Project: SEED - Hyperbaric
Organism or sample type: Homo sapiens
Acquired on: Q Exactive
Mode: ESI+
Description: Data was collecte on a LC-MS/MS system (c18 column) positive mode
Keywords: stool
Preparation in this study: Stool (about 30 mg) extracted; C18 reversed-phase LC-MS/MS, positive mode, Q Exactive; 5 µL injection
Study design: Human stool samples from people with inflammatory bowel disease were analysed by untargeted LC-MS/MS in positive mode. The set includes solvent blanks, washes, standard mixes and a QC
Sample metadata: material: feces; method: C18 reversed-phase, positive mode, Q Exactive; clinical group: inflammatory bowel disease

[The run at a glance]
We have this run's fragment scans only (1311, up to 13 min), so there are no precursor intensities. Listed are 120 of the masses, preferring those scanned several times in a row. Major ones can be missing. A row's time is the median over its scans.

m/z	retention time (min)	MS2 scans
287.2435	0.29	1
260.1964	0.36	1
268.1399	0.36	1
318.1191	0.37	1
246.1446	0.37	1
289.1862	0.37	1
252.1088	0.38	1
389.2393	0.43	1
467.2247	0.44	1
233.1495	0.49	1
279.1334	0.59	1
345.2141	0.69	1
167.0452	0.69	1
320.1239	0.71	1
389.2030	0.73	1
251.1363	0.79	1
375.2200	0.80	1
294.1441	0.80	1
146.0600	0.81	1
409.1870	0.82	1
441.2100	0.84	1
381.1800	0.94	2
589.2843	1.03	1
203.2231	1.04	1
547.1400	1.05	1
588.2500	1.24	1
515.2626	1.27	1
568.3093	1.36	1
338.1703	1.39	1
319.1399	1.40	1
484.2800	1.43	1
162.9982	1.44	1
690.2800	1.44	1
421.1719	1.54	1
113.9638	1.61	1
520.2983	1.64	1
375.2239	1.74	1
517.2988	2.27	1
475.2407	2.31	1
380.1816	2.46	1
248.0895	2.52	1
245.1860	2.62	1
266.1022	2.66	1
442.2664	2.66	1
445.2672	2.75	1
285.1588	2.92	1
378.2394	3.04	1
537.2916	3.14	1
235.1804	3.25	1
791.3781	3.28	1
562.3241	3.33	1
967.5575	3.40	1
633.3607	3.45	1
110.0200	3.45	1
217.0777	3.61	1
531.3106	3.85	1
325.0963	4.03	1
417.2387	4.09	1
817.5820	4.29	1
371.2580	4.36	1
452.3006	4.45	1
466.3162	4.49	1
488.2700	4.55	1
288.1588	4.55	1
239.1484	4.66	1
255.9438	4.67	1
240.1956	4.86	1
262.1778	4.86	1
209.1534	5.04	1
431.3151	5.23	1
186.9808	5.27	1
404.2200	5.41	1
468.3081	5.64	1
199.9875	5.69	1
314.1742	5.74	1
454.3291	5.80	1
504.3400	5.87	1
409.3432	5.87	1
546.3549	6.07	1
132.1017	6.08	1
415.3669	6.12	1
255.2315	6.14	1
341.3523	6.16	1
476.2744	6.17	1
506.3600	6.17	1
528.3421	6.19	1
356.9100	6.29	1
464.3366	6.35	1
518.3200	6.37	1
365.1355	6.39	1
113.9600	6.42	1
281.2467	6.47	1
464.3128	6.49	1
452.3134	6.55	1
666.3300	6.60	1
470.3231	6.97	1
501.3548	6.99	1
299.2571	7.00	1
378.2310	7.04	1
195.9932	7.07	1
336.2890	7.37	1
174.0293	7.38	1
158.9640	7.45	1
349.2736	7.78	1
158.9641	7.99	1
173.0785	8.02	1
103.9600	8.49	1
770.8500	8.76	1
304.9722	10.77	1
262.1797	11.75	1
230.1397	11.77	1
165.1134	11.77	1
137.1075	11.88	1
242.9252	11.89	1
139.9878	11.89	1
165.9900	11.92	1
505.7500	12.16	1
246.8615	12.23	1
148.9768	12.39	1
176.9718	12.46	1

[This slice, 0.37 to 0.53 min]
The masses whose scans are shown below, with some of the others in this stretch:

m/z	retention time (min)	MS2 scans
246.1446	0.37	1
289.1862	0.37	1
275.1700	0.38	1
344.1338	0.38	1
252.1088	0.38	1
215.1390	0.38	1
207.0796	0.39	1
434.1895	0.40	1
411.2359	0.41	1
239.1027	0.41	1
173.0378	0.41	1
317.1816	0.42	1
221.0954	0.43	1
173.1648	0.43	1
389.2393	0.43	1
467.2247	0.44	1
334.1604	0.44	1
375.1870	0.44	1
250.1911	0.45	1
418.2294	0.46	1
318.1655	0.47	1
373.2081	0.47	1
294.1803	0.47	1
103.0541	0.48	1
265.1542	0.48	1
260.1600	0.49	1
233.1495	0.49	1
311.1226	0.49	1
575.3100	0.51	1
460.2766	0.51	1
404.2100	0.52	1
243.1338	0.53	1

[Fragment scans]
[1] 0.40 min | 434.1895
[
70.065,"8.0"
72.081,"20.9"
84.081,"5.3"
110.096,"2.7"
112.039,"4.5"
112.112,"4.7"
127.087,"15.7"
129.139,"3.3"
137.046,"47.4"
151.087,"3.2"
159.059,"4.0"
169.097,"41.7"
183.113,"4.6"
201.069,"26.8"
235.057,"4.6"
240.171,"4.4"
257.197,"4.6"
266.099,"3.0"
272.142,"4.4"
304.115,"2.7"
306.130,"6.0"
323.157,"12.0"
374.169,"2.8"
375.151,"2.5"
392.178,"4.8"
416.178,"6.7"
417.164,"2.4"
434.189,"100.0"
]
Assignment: C17H32N5O4S2+; most likely C17H31N5O4S2 as [M+H]+. No structure assigned. A better scan would help confirm this.
Peaks:
  70.065: C4H8N+
  72.081: C4H10N+
  84.081: C5H10N+
  110.096: C7H12N+
  112.039: C5H6NO2+
  112.112: C7H14N+
  127.087: C6H11N2O+
  129.139: C7H17N2+
  151.087: C8H11N2O+
  159.059: C6H11N2OS+
  169.097: C8H13N2O2+
  183.113: C9H15N2O2+
  240.171: C12H22N3O2+
  257.197: C12H25N4O2+
  266.099: C9H20N3O2S2+
  272.142: C12H22N3O2S+
  304.115: C12H22N3O2S2+
  306.130: C12H24N3O2S2+
  323.157: C12H27N4O2S2+
  374.169: C15H28N5O2S2+
  375.151: C15H27N4O3S2+
  392.178: C15H30N5O3S2+
  416.178: C17H30N5O3S2+
  417.164: C17H29N4O4S2+
  434.189: precursor

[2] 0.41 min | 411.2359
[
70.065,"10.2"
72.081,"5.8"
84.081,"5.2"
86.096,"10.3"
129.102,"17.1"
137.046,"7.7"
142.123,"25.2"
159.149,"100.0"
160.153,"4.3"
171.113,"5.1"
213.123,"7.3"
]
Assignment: Low-mass fragments fit 159.149 C8H19N2O+, 142.123 C8H16NO+, 137.046 C5H5N4O+, 129.102 C6H13N2O+, 86.096 C5H12N+, 84.081 C5H10N+, 72.081 C4H10N+, 70.065 C4H8N+. Formula: undetermined. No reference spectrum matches.

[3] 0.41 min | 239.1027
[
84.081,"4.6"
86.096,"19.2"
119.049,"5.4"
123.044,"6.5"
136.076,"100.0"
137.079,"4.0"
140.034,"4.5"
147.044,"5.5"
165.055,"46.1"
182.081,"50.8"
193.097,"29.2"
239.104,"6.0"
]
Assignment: Level 2: Gly-Tyr | C11H14N2O4 | [M+H]+ | NCC(=O)NC(Cc1ccc(O)cc1)C(=O)O. Belongs to Organic acids and derivatives > Carboxylic acids and derivatives.
Peaks:
  84.081: C5H10N+
  86.096: C5H12N+
  119.049: C8H7O+
  123.044: C7H7O2+
  136.076: C8H10NO+ tyrosine immonium
  140.034: C6H6NO3+
  147.044: C9H7O2+
  165.055: C9H9O3+ (*C(Cc1ccc(O)cc1)C(=O)O)
  182.081: C9H12NO3+ (*NC(Cc1ccc(O)cc1)C(=O)O)
  193.097: C10H13N2O2+
  239.104: precursor

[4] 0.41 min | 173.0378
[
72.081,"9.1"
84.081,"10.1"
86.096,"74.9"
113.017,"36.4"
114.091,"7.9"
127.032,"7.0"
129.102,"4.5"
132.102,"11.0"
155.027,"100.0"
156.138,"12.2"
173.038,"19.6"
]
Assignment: C6H9N2O2S+; most likely C6H8N2O2S as [M+H]+. No structure assigned.
Peaks:
  113.017: C4H5N2S+
  127.032: C5H7N2S+
  155.027: C6H7N2OS+
  173.038: precursor

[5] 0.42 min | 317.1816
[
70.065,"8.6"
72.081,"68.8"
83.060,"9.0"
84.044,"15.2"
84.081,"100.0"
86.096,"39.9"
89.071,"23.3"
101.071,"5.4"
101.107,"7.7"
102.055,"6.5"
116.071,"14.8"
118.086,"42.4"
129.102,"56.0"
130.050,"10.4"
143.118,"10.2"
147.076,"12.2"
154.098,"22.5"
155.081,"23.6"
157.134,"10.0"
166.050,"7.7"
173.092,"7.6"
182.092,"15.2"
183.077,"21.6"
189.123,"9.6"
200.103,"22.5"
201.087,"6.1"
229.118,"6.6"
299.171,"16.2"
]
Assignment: C13H25N4O5+; most likely C13H24N4O5 as [M+H]+. No structure assigned.
Candidates for C13H24N4O5 [M+H]+, with the chance of each:
  Gln-Ala-Val, CC(NC(=O)C(N)CCC(N)=O)C(=O)NC(C(=O)O)C(C)C (49%)
  other (51%)
Peaks:
  70.065: C4H8N+
  72.081: C4H10N+
  83.060: C4H7N2+
  84.044: C4H6NO+
  84.081: C5H10N+
  86.096: C5H12N+
  89.071: C3H9N2O+
  101.071: C4H9N2O+
  101.107: C5H13N2+
  102.055: C4H8NO2+
  116.071: C5H10NO2+
  118.086: C5H12NO2+
  129.102: C6H13N2O+
  130.050: C5H8NO3+
  143.118: C7H15N2O+
  147.076: C5H11N2O3+
  154.098: C7H12N3O+
  155.081: C7H11N2O2+
  157.134: C8H17N2O+
  166.050: C8H8NO3+
  173.092: C7H13N2O3+
  182.092: C8H12N3O2+
  183.077: C8H11N2O3+
  189.123: C8H17N2O3+
  200.103: C8H14N3O3+
  201.087: C8H13N2O4+
  229.118: C10H17N2O4+
  299.171: C13H23N4O4+

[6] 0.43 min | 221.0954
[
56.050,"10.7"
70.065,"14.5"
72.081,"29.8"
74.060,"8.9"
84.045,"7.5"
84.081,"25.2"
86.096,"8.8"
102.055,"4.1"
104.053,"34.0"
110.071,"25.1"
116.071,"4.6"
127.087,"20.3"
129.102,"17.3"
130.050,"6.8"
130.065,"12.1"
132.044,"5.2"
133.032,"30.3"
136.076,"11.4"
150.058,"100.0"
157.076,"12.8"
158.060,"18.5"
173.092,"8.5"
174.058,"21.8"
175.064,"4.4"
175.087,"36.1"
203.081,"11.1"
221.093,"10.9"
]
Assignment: C8H17N2O3S+; most likely C8H16N2O3S as [M+H]+. No structure assigned. Likely class: Carboxylic acids and derivatives.
Peaks:
  56.050: C3H6N+
  70.065: C4H8N+
  72.081: C4H10N+
  74.060: C3H8NO+
  84.045: C4H6NO+
  84.081: C5H10N+
  86.096: C5H12N+
  102.055: C4H8NO2+
  104.053: C4H10NS+
  116.071: C5H10NO2+
  127.087: C6H11N2O+
  129.102: C6H13N2O+
  130.050: C5H8NO3+
  133.032: C5H9O2S+
  136.076: C8H10NO+
  150.058: C5H12NO2S+
  173.092: C7H13N2O3+
  174.058: C7H12NO2S+
  221.093: precursor

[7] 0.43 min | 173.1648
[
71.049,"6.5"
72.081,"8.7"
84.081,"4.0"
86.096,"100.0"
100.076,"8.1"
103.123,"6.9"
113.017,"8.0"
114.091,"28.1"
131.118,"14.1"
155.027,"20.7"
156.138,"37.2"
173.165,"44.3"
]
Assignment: C9H21N2O+; most likely C9H20N2O as [M+H]+. No structure assigned. Likely class: Carboximidic acids and derivatives.
Candidates for C9H20N2O [M+H]+, with the chance of each:
  N-(5-aminopentyl)butanamide, CCCC(=O)NCCCCCN (in silico) (10%)
  N-(5-aminopentyl)-2-methylpropanamide, CC(C)C(=O)NCCCCCN (9%)
  other (81%)
Peaks:
  71.049: C4H7O+
  72.081: C4H10N+
  84.081: C5H10N+
  86.096: C5H12N+
  100.076: C5H10NO+
  103.123: C5H15N2+
  114.091: C6H12NO+
  131.118: C6H15N2O+
  156.138: C9H18NO+
  173.165: precursor

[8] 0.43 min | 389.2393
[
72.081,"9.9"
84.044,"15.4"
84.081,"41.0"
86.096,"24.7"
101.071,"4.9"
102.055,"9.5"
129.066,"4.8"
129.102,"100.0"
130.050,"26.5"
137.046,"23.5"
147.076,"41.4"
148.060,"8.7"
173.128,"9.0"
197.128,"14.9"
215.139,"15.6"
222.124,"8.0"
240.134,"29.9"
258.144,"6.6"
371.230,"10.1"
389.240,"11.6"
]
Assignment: Tentatively Lys-Glu-Ile, CCC(C)C(NC(=O)C(CCC(=O)O)NC(=O)C(N)CCCCN)C(=O)O or a related isomer (C17H32N4O6, [M+H]+). Likely class: Polypeptides.
Peaks:
  72.081: C4H10N+
  84.044: C4H6NO+
  84.081: C5H10N+
  86.096: C5H12N+
  101.071: C4H9N2O+
  102.055: C4H8NO2+
  129.066: C5H9N2O2+
  129.102: C6H13N2O+
  130.050: C5H8NO3+
  137.046: C5H5N4O+
  147.076: C5H11N2O3+
  148.060: C5H10NO4+
  173.128: C8H17N2O2+
  197.128: C10H17N2O2+
  215.139: C10H19N2O3+
  240.134: C11H18N3O3+
  258.144: C11H20N3O4+
  371.230: C17H31N4O5+
  389.240: precursor

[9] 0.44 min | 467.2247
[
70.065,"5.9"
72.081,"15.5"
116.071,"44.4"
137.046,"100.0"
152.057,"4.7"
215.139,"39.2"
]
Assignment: Low-mass fragments fit 137.046 C5H5N4O+, 116.071 C5H10NO2+, 72.081 C4H10N+, 70.065 C4H8N+. Ranked ion formulas (unconfirmed): C20H31N6O7+, score 0.23. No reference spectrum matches.

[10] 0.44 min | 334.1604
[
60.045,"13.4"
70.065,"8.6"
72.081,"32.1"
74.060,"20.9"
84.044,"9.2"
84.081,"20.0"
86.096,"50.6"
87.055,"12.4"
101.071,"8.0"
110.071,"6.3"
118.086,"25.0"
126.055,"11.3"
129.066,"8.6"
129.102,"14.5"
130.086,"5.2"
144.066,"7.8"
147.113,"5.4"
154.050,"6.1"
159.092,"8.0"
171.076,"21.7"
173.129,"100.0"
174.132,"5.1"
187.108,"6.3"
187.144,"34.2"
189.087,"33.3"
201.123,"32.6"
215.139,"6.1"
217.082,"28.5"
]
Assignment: C13H24N3O7+; most likely C13H23N3O7 as [M+H]+. No structure assigned.
Peaks:
  60.045: C2H6NO+
  70.065: C4H8N+
  72.081: C4H10N+
  74.060: C3H8NO+
  84.044: C4H6NO+
  84.081: C5H10N+
  86.096: C5H12N+
  87.055: C3H7N2O+
  101.071: C4H9N2O+
  110.071: C5H8N3+
  118.086: C5H12NO2+
  126.055: C6H8NO2+
  129.066: C5H9N2O2+
  129.102: C6H13N2O+
  130.086: C6H12NO2+
  144.066: C6H10NO3+
  147.113: C6H15N2O2+
  154.050: C7H8NO3+
  159.092: C10H11N2+
  171.076: C7H11N2O3+
  173.129: C8H17N2O2+
  187.108: C8H15N2O3+
  187.144: C9H19N2O2+
  189.087: C7H13N2O4+
  201.123: C9H17N2O3+
  215.139: C10H19N2O3+
  217.082: C8H13N2O5+

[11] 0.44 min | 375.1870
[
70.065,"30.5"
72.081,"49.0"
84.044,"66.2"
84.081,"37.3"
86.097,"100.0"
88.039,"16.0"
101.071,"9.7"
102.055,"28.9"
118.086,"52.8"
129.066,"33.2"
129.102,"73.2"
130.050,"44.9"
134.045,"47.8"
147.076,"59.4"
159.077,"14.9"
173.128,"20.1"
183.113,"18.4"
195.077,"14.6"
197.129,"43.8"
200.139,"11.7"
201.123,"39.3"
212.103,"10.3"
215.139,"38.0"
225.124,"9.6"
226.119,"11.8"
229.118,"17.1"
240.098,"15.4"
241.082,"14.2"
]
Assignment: Tentatively Leu-Asp-Gln, CC(C)CC(N)C(=O)NC(CC(=O)O)C(=O)NC(CCC(N)=O)C(=O)O or a related isomer (C15H26N4O7, [M+H]+). Likely class: Polypeptides.
Candidates for C15H26N4O7 [M+H]+, with the chance of each:
  Leu-Asp-Gln, CC(C)CC(N)C(=O)NC(CC(=O)O)C(=O)NC(CCC(N)=O)C(=O)O (16%)
  other (84%)
Peaks:
  70.065: C4H8N+
  72.081: C4H10N+
  84.044: C4H6NO+
  84.081: C5H10N+
  86.097: C5H12N+
  88.039: C3H6NO2+
  101.071: C4H9N2O+
  102.055: C4H8NO2+
  118.086: C5H12NO2+
  129.066: C5H9N2O2+
  129.102: C6H13N2O+
  130.050: C5H8NO3+
  134.045: C4H8NO4+
  147.076: C5H11N2O3+
  159.077: C6H11N2O3+
  173.128: C8H17N2O2+
  183.113: C9H15N2O2+
  195.077: C9H11N2O3+
  197.129: C10H17N2O2+
  200.139: C9H18N3O2+
  201.123: C9H17N2O3+
  212.103: C9H14N3O3+
  215.139: C10H19N2O3+
  225.124: C11H17N2O3+
  226.119: C10H16N3O3+
  229.118: C10H17N2O4+
  240.098: C10H14N3O4+
  241.082: C10H13N2O5+

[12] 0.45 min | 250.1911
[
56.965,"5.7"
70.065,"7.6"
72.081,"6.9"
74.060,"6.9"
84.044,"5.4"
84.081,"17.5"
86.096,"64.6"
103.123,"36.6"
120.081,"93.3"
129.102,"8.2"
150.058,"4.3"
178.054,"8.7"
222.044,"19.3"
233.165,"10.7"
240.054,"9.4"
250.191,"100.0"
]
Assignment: C14H24N3O+; most likely C14H23N3O as [M+H]+. No structure assigned. Likely class: Carboxylic acids and derivatives.
Candidates for C14H23N3O [M+H]+, with the chance of each:
  2-amino-N-(5-aminopentyl)-3-phenylpropanamide, NCCCCCNC(=O)C(N)Cc1ccccc1 (in silico) (22%)
  other (78%)
Peaks:
  70.065: C4H8N+
  72.081: C4H10N+
  74.060: C3H8NO+
  84.044: C4H6NO+
  84.081: C5H10N+
  86.096: C5H12N+
  103.123: C5H15N2+
  120.081: C8H10N+
  129.102: C6H13N2O+
  233.165: C14H21N2O+
  250.191: precursor

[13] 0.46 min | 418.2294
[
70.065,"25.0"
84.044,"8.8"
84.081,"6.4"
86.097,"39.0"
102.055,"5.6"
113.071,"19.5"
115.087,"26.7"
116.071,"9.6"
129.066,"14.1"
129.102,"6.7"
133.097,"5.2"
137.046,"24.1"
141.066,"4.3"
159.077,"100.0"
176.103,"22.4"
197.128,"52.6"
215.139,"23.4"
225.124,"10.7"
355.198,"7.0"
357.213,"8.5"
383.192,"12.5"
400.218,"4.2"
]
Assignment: C17H32N5O7+; most likely C17H31N5O7 as [M+H]+. No structure assigned. Likely class: Polypeptides.
Peaks:
  70.065: C4H8N+
  84.044: C4H6NO+
  84.081: C5H10N+
  86.097: C5H12N+
  102.055: C4H8NO2+
  113.071: C5H9N2O+
  115.087: C5H11N2O+
  116.071: C5H10NO2+
  129.066: C5H9N2O2+
  129.102: C6H13N2O+
  133.097: C5H13N2O2+
  137.046: C5H5N4O+
  141.066: C6H9N2O2+
  159.077: C6H11N2O3+
  176.103: C6H14N3O3+
  197.128: C10H17N2O2+
  215.139: C10H19N2O3+
  225.124: C11H17N2O3+
  355.198: C16H27N4O5+
  357.213: C16H29N4O5+
  383.192: C17H27N4O6+
  400.218: C17H30N5O6+

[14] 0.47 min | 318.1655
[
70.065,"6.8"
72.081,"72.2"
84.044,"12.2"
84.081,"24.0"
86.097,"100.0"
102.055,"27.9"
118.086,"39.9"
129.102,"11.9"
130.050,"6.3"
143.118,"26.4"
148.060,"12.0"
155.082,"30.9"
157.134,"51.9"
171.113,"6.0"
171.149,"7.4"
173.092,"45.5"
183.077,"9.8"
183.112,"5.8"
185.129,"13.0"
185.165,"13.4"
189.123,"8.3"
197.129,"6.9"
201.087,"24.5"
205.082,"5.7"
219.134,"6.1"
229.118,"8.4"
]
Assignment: C13H24N3O6+; most likely C13H23N3O6 as [M+H]+. No structure assigned.
Peaks:
  70.065: C4H8N+
  72.081: C4H10N+
  84.044: C4H6NO+
  84.081: C5H10N+
  86.097: C5H12N+
  102.055: C4H8NO2+
  118.086: C5H12NO2+
  129.102: C6H13N2O+
  130.050: C5H8NO3+
  143.118: C7H15N2O+
  148.060: C5H10NO4+
  155.082: C7H11N2O2+
  157.134: C8H17N2O+
  171.113: C8H15N2O2+
  171.149: C9H19N2O+
  173.092: C7H13N2O3+
  183.077: C8H11N2O3+
  183.112: C9H15N2O2+
  185.129: C9H17N2O2+
  185.165: C10H21N2O+
  189.123: C8H17N2O3+
  197.129: C10H17N2O2+
  201.087: C8H13N2O4+
  205.082: C7H13N2O5+
  219.134: C9H19N2O4+
  229.118: C10H17N2O4+

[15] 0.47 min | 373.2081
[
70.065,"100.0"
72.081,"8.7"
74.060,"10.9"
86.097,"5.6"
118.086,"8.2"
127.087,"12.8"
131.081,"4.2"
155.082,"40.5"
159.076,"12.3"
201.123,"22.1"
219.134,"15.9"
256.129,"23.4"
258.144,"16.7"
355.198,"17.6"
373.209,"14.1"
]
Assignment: C16H29N4O6+; most likely C16H28N4O6 as [M+H]+. No structure assigned. Likely class: Polypeptides.
Candidates for C16H28N4O6 [M+H]+, with the chance of each:
  CC(C)C(NC(=O)C(NC(=O)CNC(=O)C1CCCN1)C(C)O)C(=O)O (in silico) (22%)
  other (78%)
Peaks:
  70.065: C4H8N+
  72.081: C4H10N+
  74.060: C3H8NO+
  86.097: C5H12N+
  118.086: C5H12NO2+
  127.087: C6H11N2O+
  131.081: C5H11N2O2+
  155.082: C7H11N2O2+
  159.076: C6H11N2O3+
  201.123: C9H17N2O3+
  219.134: C9H19N2O4+
  256.129: C11H18N3O4+
  258.144: C11H20N3O4+
  355.198: C16H27N4O5+
  373.209: precursor

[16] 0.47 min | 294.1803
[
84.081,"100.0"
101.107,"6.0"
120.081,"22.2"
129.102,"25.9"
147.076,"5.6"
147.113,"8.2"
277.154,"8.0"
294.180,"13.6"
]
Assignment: Tentatively Lysylphenylalanine, NCCCCC(N)C(=O)NC(Cc1ccccc1)C(=O)O or a related isomer (C15H23N3O3, [M+H]+). Likely class: Carboxylic acids and derivatives.
Peaks:
  84.081: C5H10N+
  101.107: C5H13N2+
  120.081: C8H10N+
  129.102: C6H13N2O+
  147.076: C5H11N2O3+
  147.113: C6H15N2O2+
  277.154: C15H21N2O3+
  294.180: precursor

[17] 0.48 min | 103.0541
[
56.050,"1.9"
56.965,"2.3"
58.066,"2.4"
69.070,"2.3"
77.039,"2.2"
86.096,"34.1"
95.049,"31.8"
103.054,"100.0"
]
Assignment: Low-mass fragments fit 77.039 C6H5+. Formula: undetermined. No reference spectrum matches.

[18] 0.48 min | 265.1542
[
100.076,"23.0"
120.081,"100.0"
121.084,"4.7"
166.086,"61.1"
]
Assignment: Tentatively 2-(5-aminopentanoylamino)-3-phenylpropanoic acid, NCCCCC(=O)NC(Cc1ccccc1)C(=O)O or a related isomer (C14H20N2O3, [M+H]+). Likely class: Carboxylic acids and derivatives.
Candidates for C14H20N2O3 [M+H]+, with the chance of each:
  2-(5-aminopentanoylamino)-3-phenylpropanoic acid, NCCCCC(=O)NC(Cc1ccccc1)C(=O)O (24%)
  2-(4-aminopentanoylamino)-3-phenylpropanoic acid, CC(N)CCC(=O)NC(Cc1ccccc1)C(=O)O (11%)
  2-[(4-amino-2-methylbutanoyl)amino]-3-phenylpropanoic acid, CC(CCN)C(=O)NC(Cc1ccccc1)C(=O)O (4%)
  other (61%)
Peaks:
  100.076: C5H10NO+
  120.081: C8H10N+
  166.086: C9H12NO2+

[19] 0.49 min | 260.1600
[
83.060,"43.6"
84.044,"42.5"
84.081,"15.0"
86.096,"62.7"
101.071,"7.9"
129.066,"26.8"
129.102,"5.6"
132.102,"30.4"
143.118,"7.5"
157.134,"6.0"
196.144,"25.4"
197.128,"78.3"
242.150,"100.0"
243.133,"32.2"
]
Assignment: C11H22N3O4+; most likely C11H21N3O4 as [M+H]+. No structure assigned. Likely class: Carboxylic acids and derivatives.
Candidates for C11H21N3O4 [M+H]+, with the chance of each:
  Gln-Ile, CCC(C)C(NC(=O)C(N)CCC(N)=O)C(=O)O (10%)
  Gln-Leu, CC(C)CC(NC(=O)C(N)CCC(N)=O)C(=O)O (6%)
  other (84%)
Peaks:
  83.060: C4H7N2+
  84.044: C4H6NO+
  84.081: C5H10N+
  86.096: C5H12N+
  101.071: C4H9N2O+
  129.066: C5H9N2O2+
  129.102: C6H13N2O+
  132.102: C6H14NO2+
  143.118: C7H15N2O+
  157.134: C8H17N2O+
  196.144: C10H18N3O+
  197.128: C10H17N2O2+
  242.150: C11H20N3O3+
  243.133: C11H19N2O4+

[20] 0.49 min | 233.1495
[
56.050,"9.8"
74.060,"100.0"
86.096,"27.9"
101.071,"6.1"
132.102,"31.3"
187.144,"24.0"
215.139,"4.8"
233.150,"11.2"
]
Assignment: C10H21N2O4+; most likely C10H20N2O4 as [M+H]+. No structure assigned. Likely class: Carboxylic acids and derivatives.
Peaks:
  56.050: C3H6N+
  74.060: C3H8NO+
  86.096: C5H12N+
  101.071: C4H9N2O+
  132.102: C6H14NO2+
  187.144: C9H19N2O2+
  215.139: C10H19N2O3+
  233.150: precursor

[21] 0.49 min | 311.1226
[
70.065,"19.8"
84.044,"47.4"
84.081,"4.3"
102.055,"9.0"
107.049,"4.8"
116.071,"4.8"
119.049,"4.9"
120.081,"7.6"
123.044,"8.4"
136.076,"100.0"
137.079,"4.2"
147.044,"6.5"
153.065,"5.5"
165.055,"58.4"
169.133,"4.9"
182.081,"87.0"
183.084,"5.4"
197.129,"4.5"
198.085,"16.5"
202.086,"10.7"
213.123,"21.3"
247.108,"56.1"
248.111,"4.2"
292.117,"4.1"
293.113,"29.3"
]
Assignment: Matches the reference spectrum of alpha-Glutamyl-Tyrosine. Formula C14H18N2O6, ion [M+H]+, structure NC(CCC(=O)O)C(=O)NC(Cc1ccc(O)cc1)C(=O)O. Isomers are not excluded. Class: Organic acids and derivatives / Carboxylic acids and derivatives.
Peaks:
  84.044: C4H6NO+
  84.081: C5H10N+
  102.055: C4H8NO2+ (*C(N)CCC(=O)O)
  107.049: C7H7O+ hydroxybenzyl
  116.071: C5H10NO2+
  119.049: C8H7O+
  120.081: C8H10N+ phenylalanine immonium
  123.044: C7H7O2+
  136.076: C8H10NO+ tyrosine immonium
  147.044: C9H7O2+
  153.065: C7H9N2O2+
  165.055: C9H9O3+ (*C(Cc1ccc(O)cc1)C(=O)O)
  182.081: C9H12NO3+ (*NC(Cc1ccc(O)cc1)C(=O)O)
  197.129: C10H17N2O2+
  202.086: C12H12NO2+
  213.123: C10H17N2O3+
  247.108: C13H15N2O3+
  293.113: C14H17N2O5+

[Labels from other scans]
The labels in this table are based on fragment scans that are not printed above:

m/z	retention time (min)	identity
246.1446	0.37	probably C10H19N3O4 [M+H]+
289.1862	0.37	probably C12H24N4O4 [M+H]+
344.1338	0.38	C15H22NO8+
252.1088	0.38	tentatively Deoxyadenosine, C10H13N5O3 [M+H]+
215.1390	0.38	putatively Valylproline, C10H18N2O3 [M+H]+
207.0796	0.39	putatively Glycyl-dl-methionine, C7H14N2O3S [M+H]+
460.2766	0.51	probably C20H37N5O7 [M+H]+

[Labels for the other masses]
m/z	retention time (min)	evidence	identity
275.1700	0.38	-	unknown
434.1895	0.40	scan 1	probably C17H31N5O4S2 [M+H]+
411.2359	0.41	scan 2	unknown
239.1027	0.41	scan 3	putatively Gly-Tyr, C11H14N2O4 [M+H]+
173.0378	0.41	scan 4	probably C6H8N2O2S [M+H]+
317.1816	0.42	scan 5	probably C13H24N4O5 [M+H]+
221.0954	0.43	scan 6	probably C8H16N2O3S [M+H]+
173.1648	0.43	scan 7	probably C9H20N2O [M+H]+
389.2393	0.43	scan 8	tentatively Lys-Glu-Ile or an isomer, C17H32N4O6 [M+H]+
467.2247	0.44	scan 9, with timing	probably [2M+K]+ of the molecule that gives 215.1390 (putatively Valylproline)
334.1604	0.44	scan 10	probably C13H23N3O7 [M+H]+
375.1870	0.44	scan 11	tentatively Leu-Asp-Gln or an isomer, C15H26N4O7 [M+H]+
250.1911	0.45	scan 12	probably C14H23N3O [M+H]+
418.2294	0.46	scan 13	probably C17H31N5O7 [M+H]+
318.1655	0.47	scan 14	probably C13H23N3O6 [M+H]+
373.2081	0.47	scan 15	probably C16H28N4O6 [M+H]+
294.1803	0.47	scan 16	tentatively Lysylphenylalanine or an isomer, C15H23N3O3 [M+H]+
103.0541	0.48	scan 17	unknown
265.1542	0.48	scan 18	tentatively 2-(5-aminopentanoylamino)-3-phenylpropanoic acid or an isomer, C14H20N2O3 [M+H]+
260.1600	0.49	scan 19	probably C11H21N3O4 [M+H]+
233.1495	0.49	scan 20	probably C10H20N2O4 [M+H]+
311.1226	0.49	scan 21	putatively alpha-Glutamyl-Tyrosine, C14H18N2O6 [M+H]+
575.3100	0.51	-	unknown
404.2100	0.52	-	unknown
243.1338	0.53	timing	probably [M+H-NH3]+ of the molecule that gives 260.1600 (C11H21N3O4)

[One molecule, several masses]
- At 0.38 min, 2 masses probably come from one molecule, putatively Valylproline (C10H18N2O3): 215.1390 [M+H]+ and 467.2247 [2M+K]+.
- At 0.49 min, 2 masses probably come from one molecule, C11H21N3O4: 260.1600 [M+H]+ and 243.1338 [M+H-NH3]+.